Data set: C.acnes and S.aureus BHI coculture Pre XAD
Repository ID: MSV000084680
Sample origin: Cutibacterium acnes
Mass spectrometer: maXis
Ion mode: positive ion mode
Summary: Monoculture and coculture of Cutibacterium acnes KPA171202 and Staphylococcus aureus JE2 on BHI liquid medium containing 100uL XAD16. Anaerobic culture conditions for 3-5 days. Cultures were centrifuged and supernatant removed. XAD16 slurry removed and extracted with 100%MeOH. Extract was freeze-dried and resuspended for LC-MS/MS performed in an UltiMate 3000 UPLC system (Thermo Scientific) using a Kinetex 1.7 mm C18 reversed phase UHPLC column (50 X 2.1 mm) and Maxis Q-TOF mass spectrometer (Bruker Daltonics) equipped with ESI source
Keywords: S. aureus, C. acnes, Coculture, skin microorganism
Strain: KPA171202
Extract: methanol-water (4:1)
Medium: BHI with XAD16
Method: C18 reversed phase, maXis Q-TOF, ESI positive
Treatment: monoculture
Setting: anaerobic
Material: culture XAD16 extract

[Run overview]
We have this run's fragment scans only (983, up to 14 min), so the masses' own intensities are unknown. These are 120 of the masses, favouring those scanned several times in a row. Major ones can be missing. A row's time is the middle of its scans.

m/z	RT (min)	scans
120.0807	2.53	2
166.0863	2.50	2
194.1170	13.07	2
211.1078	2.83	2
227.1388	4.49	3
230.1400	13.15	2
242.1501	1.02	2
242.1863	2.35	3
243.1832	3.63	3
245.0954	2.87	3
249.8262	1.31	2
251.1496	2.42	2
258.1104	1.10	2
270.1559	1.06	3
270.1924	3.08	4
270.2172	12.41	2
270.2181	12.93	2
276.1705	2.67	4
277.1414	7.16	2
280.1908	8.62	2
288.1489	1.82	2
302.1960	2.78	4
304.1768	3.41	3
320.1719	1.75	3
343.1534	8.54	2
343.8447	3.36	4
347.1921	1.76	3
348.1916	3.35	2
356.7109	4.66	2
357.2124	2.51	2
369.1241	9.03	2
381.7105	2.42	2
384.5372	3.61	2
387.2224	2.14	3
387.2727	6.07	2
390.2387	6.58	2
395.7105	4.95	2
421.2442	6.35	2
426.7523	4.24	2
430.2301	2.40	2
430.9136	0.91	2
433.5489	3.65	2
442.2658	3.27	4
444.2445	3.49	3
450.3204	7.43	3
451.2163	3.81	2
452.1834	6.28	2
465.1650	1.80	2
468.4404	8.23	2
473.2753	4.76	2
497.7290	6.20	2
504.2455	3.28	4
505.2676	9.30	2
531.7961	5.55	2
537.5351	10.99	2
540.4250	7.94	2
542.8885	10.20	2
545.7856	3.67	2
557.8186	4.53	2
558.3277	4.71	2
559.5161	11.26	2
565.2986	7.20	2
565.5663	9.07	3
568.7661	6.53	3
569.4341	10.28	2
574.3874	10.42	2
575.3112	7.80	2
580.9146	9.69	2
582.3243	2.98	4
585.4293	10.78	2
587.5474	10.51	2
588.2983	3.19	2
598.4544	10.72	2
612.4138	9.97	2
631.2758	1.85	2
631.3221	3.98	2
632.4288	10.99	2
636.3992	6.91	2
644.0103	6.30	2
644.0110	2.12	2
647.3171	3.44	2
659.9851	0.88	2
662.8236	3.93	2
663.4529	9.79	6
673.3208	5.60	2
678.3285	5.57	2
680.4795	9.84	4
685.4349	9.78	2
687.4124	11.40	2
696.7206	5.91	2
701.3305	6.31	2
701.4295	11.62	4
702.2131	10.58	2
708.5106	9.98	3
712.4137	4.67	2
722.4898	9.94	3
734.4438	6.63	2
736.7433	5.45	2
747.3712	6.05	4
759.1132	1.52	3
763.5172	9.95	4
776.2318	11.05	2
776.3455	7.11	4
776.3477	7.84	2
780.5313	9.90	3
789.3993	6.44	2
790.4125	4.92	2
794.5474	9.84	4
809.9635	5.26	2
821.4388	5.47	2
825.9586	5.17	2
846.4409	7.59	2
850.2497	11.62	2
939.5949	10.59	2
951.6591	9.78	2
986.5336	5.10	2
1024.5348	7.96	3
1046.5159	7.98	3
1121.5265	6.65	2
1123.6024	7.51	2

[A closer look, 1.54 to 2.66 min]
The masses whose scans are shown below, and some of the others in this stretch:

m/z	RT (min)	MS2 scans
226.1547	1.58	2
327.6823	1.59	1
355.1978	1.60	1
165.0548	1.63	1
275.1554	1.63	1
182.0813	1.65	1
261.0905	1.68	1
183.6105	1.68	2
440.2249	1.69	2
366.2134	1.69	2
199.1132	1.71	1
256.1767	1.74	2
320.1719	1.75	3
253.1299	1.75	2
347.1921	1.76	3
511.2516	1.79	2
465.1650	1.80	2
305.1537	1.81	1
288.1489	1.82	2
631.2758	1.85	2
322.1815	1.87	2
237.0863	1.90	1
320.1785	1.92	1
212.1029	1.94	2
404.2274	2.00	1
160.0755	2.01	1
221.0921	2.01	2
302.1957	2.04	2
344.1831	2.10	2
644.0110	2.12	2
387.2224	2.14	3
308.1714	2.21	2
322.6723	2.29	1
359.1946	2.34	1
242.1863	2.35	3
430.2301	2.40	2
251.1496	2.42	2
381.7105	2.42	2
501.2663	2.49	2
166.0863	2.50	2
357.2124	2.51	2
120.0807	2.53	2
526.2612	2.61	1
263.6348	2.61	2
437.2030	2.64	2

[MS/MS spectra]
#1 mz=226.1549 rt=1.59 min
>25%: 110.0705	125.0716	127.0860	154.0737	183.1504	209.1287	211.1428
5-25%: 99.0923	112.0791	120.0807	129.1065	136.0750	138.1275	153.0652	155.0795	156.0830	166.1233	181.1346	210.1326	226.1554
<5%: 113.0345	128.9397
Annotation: Best ion formula, uncertain: C11H20N3O2+. A better scan would help confirm this. (p = 0.83).
Peak formulas, by exact mass: 226.1554 C11H20N3O2+ (precursor); 209.1287 C11H17N2O2+ loss of NH3; 166.1233 C10H16NO+ loss of CH4N2O; 154.0737 C7H10N2O2+•; 153.0652 C7H9N2O2+ loss of C4H11N; 138.1275 C9H16N+ loss of C2H4N2O2; 136.0750 C8H10NO+ loss of C3H10N2O; 127.0860 C6H11N2O+ loss of C5H9NO; 125.0716 C6H9N2O+; 120.0807 C8H10N+; 113.0345 C4H5N2O2+; 110.0705 C5H8N3+; 99.0923 C5H11N2+

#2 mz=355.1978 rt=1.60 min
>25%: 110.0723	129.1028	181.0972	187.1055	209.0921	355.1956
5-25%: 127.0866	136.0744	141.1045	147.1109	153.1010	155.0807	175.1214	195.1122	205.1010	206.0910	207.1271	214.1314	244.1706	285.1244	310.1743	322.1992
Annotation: By mass alone: 129.1028 C6H13N2O+, 127.0866 C6H11N2O+.

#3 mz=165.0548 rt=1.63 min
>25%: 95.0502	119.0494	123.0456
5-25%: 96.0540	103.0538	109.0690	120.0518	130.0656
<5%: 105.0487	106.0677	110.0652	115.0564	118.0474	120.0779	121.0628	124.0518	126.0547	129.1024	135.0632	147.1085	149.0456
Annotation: Best ion formula, uncertain: C9H9O3+. Another ion of the same compound would help confirm this. (p = 0.76).
Peak formulas, by exact mass: 119.0494 C8H7O+ loss of CH2O2; 103.0538 C8H7+ loss of CH2O3; 95.0502 C6H7O+ loss of C3H2O2

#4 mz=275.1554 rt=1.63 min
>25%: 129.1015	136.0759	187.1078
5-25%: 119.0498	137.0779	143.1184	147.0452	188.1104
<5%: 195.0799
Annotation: By mass alone: 143.1184 C7H15N2O+.

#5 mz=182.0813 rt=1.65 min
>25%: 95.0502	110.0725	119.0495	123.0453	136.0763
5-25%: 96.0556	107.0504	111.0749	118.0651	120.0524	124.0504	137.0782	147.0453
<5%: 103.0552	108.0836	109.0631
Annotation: Best ion formula, uncertain: C9H12NO3+. A better scan would help confirm this. (p = 0.76).
Structure candidates for C9H11NO3 [M+H]+, most likely first: Tyrosine, NC(Cc1ccc(O)cc1)C(=O)O, p=15%; o-Tyrosine, NC(Cc1ccccc1O)C(=O)O, p=3%; something else, p=82%
Peak formulas, by exact mass: 136.0763 C8H10NO+ loss of CH2O2; 119.0495 C8H7O+ loss of CH5NO2; 118.0651 C8H8N+ loss of CH2O2 + H2O; 103.0552 C8H7+ loss of CH5NO3

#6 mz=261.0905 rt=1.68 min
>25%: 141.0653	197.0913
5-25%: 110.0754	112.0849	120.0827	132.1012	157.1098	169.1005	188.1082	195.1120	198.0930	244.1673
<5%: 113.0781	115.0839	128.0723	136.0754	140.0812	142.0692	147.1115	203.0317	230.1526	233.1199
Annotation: By mass alone: 141.0653 C6H9N2O2+. Ranked ion formulas (unconfirmed): C10H17N2O4S+ 0.17.

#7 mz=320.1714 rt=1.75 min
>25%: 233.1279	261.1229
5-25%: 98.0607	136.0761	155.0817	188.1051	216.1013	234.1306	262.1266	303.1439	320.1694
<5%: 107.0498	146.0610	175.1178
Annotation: Tentatively N=C(N)NCCCC1NC(=O)C(Cc2ccc(O)cc2)NC1=O or a related isomer (C15H21N5O3, [M+H]+). (p = 0.66).
Peak formulas, by exact mass: 320.1694 C15H22N5O3+ (precursor); 303.1439 C15H19N4O3+ loss of NH3; 261.1229 C14H17N2O3+ loss of CH5N3; 233.1279 C13H17N2O2+ loss of C2H5N3O; 216.1013 C13H14NO2+; 155.0817 C7H11N2O2+; 136.0761 C8H10NO+; 107.0498 C7H7O+; 98.0607 C5H8NO+

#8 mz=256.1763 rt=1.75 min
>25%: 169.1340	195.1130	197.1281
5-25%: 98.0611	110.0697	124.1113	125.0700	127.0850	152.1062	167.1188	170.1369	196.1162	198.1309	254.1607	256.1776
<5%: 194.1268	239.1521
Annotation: Best ion formula, uncertain: C11H22N5O2+. (p = 0.67).
Structure candidates for C11H21N5O2 [M+H]+, most likely first: CC(C)C1NC(=O)C(CCCNC(=N)N)NC1=O (in silico), p=16%; something else, p=84%
Peak formulas, by exact mass: 256.1776 C11H22N5O2+ (precursor); 197.1281 C10H17N2O2+ loss of CH5N3; 195.1130 C10H15N2O2+ loss of CH7N3; 169.1340 C9H17N2O+ loss of C2H5N3O; 167.1188 C9H15N2O+ loss of C2H7N3O; 152.1062 C9H14NO+; 124.1113 C8H14N+

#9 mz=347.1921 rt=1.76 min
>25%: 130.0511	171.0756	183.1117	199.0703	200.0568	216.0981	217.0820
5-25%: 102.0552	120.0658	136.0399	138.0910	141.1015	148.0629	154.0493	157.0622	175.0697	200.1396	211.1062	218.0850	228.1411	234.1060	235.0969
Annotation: Best ion formula, uncertain: C14H27N4O6+. Another ion of the same compound would help confirm this. (p = 0.75).
Peak formulas, by exact mass: 217.0820 C8H13N2O5+; 216.0981 C8H14N3O4+; 200.1396 C9H18N3O2+; 171.0756 C7H11N2O3+; 154.0493 C7H8NO3+; 141.1015 C7H13N2O+; 138.0910 C8H12NO+; 136.0399 C7H6NO2+; 120.0658 C4H10NO3+; 102.0552 C4H8NO2+

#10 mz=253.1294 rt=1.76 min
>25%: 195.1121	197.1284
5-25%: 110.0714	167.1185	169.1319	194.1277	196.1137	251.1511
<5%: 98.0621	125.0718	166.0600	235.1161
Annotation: Best ion formula, uncertain: C11H17N4O3+. Another ion of the same compound would help confirm this. (p = 0.52).
Peak formulas, by exact mass: 197.1284 C10H17N2O2+ loss of CN2O; 195.1121 C10H15N2O2+ loss of CH2N2O; 167.1185 C9H15N2O+ loss of C2H2N2O2; 125.0718 C6H9N2O+; 110.0714 C5H8N3+

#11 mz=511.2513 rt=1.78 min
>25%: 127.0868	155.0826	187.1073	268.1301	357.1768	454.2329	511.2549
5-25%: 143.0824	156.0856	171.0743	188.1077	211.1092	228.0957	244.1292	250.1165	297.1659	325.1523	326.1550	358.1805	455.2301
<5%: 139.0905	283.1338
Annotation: Tentatively CC(NC(=O)C1CCCN1C(=O)CNC(=O)C1CC(O)CN1C(=O)C1CCCN1C(=O)CN)C(=O)O or a related isomer (C22H34N6O8, [M+H]+). (p = 0.56). Likely class: Polypeptides.
Peak formulas, by exact mass: 511.2549 C22H35N6O8+ (precursor); 357.1768 C15H25N4O6+; 283.1338 C18H19O3+; 268.1301 C12H18N3O4+; 244.1292 C10H18N3O4+; 188.1077 C12H14NO+; 187.1073 C8H15N2O3+; 171.0743 C5H9N5O2+•; 155.0826 C7H11N2O2+; 143.0824 C6H11N2O2+; 127.0868 C6H11N2O+

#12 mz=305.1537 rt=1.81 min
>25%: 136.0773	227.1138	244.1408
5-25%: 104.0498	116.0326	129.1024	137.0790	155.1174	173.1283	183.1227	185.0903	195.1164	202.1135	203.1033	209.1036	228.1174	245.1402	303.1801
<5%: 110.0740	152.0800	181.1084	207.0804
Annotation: By mass alone: 129.1024 C6H13N2O+, 104.0498 C7H6N+.

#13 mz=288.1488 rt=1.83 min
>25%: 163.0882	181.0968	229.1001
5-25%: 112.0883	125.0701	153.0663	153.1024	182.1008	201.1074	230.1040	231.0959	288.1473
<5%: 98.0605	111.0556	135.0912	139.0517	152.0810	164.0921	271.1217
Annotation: C11H22N5O2S+; most likely C11H21N5O2S as [M+H]+. No structure assigned. (p = 0.90).
Structure candidates for C11H21N5O2S [M+H]+, most likely first: CSCCC1NC(=O)C(CCCNC(=N)N)NC1=O (in silico), p=20%; something else, p=80%
Peak formulas, by exact mass: 288.1473 C11H22N5O2S+ (precursor); 271.1217 C11H19N4O2S+ loss of NH3; 229.1001 C10H17N2O2S+ loss of CH5N3; 181.0968 C9H13N2O2+; 153.1024 C8H13N2O+; 153.0663 C7H9N2O2+; 98.0605 C5H8NO+

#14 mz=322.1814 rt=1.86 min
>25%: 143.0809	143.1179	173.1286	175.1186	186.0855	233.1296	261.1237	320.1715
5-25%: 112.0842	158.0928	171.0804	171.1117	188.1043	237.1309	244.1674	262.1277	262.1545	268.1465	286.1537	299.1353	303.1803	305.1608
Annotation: By mass alone: 173.1286 C8H17N2O2+, 143.1179 C7H15N2O+.

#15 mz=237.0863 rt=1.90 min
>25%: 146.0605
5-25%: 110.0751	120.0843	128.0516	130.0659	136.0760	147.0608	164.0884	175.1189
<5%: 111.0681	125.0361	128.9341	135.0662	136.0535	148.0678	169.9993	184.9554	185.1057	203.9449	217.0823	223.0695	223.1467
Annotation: Composition C11H13N2O4+; not identified further. A better scan would help confirm this. (p = 0.93).
Structure candidates, most likely first: 3-(5-hydroxy-1H-indol-3-yl)-2-oxopropanoic acid, O=C(O)C(=O)Cc1c[nH]c2ccc(O)cc12 as [M+NH4]+, p=16%; 3-(3-hydroxy-2-oxo-2,3-dihydro-1H-indol-3-yl)-alanine, NC(CC1(O)C(=O)Nc2ccccc21)C(=O)O as [M+H]+, p=3%; something else, p=81%
Peak formulas, by exact mass: 146.0605 C9H8NO+ loss of C2H5NO3; 136.0760 C8H10NO+; 130.0659 C9H8N+

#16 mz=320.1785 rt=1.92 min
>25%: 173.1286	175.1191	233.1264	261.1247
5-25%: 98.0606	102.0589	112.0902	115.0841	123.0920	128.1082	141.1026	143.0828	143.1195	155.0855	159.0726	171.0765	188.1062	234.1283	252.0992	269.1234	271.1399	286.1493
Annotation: By mass alone: 155.0855 C12H11+, 141.1026 C7H13N2O+, 123.0920 C7H11N2+, 98.0606 C5H8NO+.

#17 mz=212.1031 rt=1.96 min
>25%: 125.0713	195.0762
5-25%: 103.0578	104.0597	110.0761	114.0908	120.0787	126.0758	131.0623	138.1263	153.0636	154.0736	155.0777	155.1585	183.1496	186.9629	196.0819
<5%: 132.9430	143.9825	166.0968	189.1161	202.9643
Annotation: Best ion formula, uncertain: C9H14N3O3+. This spectrum alone may not be enough to confirm it. (p = 0.84).
Peak formulas, by exact mass: 195.0762 C9H11N2O3+ loss of NH3; 166.0968 C8H12N3O+ loss of CH2O2; 154.0736 C7H10N2O2+•; 125.0713 C6H9N2O+ loss of C3H5NO2; 114.0908 C6H12NO+ loss of C3H2N2O2

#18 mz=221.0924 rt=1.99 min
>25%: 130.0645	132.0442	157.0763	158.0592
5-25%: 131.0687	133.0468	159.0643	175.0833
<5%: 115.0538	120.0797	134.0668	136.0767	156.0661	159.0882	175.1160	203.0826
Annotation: [M+H]+ of C11H12N2O3; best candidate, uncertain: Oxindolylalanine, NC(CC1C(=O)Nc2ccccc21)C(=O)O. A better scan would help confirm this. (p = 0.51).
Structure candidates for C11H12N2O3 [M+H]+, most likely first: Oxindolylalanine, NC(CC1C(=O)Nc2ccccc21)C(=O)O, p=51%; 2-amino-3-(3-hydroxyindol-3-yl)propanoic acid, NC(CC1(O)C=Nc2ccccc21)C(=O)O, p=3%; something else, p=46%
Peak formulas, by exact mass: 158.0592 C10H8NO+ loss of CH5NO2; 157.0763 C10H9N2+ loss of CH2O2 + H2O; 156.0661 C7H10NO3+ loss of C4H3N; 132.0442 C8H6NO+ loss of C3H7NO2; 130.0645 C9H8N+ loss of C2H5NO3; 115.0538 C9H7+

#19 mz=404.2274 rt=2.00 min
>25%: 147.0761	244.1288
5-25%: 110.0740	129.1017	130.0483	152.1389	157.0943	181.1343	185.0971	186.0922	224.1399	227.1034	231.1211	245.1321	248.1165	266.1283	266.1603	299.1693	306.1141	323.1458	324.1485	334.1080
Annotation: By mass alone: 147.0761 C5H11N2O3+.

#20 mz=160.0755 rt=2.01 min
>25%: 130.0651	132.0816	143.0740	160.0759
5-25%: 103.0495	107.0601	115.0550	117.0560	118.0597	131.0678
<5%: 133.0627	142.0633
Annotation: Best ion formula, uncertain: C10H10NO+. This spectrum alone may not be enough to confirm it. (p = 0.77).
Peak formulas, by exact mass: 160.0759 C10H10NO+ (precursor); 132.0816 C9H10N+ loss of CO; 130.0651 C9H8N+ loss of CH2O; 115.0550 C9H7+ loss of CH3NO

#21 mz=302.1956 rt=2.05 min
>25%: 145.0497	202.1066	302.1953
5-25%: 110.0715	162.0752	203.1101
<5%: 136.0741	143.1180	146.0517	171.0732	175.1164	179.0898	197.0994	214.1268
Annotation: Best ion formula, uncertain: C15H28NO5+. A better scan would help confirm this. (p = 0.88).
Peak formulas, by exact mass: 302.1953 C15H28NO5+ (precursor); 202.1066 C9H16NO4+; 162.0752 C6H12NO4+; 145.0497 C6H9O4+

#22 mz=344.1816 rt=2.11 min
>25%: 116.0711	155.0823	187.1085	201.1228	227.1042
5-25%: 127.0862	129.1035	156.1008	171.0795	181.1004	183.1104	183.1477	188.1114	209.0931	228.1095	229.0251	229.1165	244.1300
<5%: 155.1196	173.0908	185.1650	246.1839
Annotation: Best ion formula, uncertain: C15H26N3O6+. (p = 0.87).
Peak formulas, by exact mass: 244.1300 C10H18N3O4+; 227.1042 C13H13N3O+•; 209.0931 C10H13N2O3+; 201.1228 C9H17N2O3+; 187.1085 C8H15N2O3+; 185.1650 C10H21N2O+; 181.1004 C14H13+; 155.0823 C7H11N2O2+; 127.0862 C6H11N2O+; 116.0711 C5H10NO2+

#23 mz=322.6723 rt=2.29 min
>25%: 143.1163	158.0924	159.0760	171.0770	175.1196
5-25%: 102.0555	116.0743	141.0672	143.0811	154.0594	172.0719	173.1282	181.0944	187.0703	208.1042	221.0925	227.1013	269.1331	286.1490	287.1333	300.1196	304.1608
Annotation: By mass alone: 102.0555 C4H8NO2+.

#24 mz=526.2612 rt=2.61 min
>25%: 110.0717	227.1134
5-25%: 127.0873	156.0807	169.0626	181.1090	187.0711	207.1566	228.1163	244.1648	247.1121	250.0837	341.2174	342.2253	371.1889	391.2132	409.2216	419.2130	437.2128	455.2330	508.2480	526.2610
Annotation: Tentatively CC(C)CC(NC(=O)CNC(=O)C(N)CCC(=O)O)C(=O)NC(Cc1cnc[nH]1)C(=O)NC(C)C(=O)O or a related isomer (C22H35N7O8, [M+H]+). (p = 0.52). Likely class: Polypeptides.
Structure candidates for C22H35N7O8 [M+H]+, most likely first: CC(C)CC(NC(=O)CNC(=O)C(N)CCC(=O)O)C(=O)NC(Cc1cnc[nH]1)C(=O)NC(C)C(=O)O, p=24%; CCC(C)C(NC(=O)CNC(=O)C(N)CCC(=O)O)C(=O)NC(Cc1cnc[nH]1)C(=O)NC(C)C(=O)O (in silico), p=3%; something else, p=73%
Peak formulas, by exact mass: 526.2610 C22H36N7O8+ (precursor); 437.2128 C19H29N6O6+ loss of C3H7NO2; 419.2130 C17H31N4O8+; 391.2132 C21H25N7O+•; 371.1889 C11H27N6O8+; 342.2253 C14H28N7O3+; 250.0837 C12H8N7+; 244.1648 C11H22N3O3+; 207.1566 C6H19N6O2+; 187.0711 C7H11N2O4+; 181.1090 C8H13N4O+; 156.0807 C11H10N+; 127.0873 C6H11N2O+; 110.0717 C5H8N3+

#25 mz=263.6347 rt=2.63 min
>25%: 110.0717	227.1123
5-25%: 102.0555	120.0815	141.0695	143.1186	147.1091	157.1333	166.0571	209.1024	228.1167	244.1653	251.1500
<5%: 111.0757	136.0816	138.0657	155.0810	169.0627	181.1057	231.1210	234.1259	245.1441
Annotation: No confident match or formula.

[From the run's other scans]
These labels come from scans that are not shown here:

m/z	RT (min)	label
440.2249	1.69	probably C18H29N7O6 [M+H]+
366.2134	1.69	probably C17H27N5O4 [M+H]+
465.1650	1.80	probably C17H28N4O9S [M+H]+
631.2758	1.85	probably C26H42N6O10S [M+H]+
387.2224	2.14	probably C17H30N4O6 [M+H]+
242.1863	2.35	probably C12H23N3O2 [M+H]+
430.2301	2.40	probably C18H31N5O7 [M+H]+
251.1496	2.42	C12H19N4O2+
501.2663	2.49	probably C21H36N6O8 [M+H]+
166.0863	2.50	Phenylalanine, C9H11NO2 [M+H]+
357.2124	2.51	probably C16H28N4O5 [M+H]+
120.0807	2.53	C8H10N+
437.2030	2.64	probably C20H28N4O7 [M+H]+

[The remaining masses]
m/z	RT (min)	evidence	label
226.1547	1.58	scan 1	tentatively C11H20N3O2+
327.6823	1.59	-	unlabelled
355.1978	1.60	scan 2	unlabelled
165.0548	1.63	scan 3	tentatively C9H9O3+
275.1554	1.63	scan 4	unlabelled
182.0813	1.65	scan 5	tentatively C9H12NO3+
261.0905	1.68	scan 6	unlabelled
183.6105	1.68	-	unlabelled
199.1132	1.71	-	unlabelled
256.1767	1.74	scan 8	tentatively C11H22N5O2+
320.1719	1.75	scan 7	tentatively N=C(N)NCCCC1NC(=O)C(Cc2ccc(O)cc2)NC1=O or an isomer, C15H21N5O3 [M+H]+
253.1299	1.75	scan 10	tentatively C11H17N4O3+
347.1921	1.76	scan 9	tentatively C14H27N4O6+
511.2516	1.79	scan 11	tentatively CC(NC(=O)C1CCCN1C(=O)CNC(=O)C1CC(O)CN1C(=O)C1CCCN1C(=O)CN)C(=O)O or an isomer, C22H34N6O8 [M+H]+
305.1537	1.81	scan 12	unlabelled
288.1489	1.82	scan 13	probably C11H21N5O2S [M+H]+
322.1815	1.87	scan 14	unlabelled
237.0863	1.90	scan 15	probably C11H13N2O4+
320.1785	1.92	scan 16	unlabelled
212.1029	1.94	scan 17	tentatively C9H14N3O3+
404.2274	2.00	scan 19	unlabelled
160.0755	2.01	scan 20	tentatively C10H10NO+
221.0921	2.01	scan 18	tentatively Oxindolylalanine, C11H12N2O3 [M+H]+
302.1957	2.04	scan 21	tentatively C15H28NO5+
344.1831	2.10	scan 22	tentatively C15H26N3O6+
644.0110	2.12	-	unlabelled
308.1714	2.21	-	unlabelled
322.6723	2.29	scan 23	unlabelled
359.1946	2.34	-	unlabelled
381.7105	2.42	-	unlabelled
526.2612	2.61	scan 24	tentatively CC(C)CC(NC(=O)CNC(=O)C(N)CCC(=O)O)C(=O)NC(Cc1cnc[nH]1)C(=O)NC(C)C(=O)O or an isomer, C22H35N7O8 [M+H]+
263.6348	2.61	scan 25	unlabelled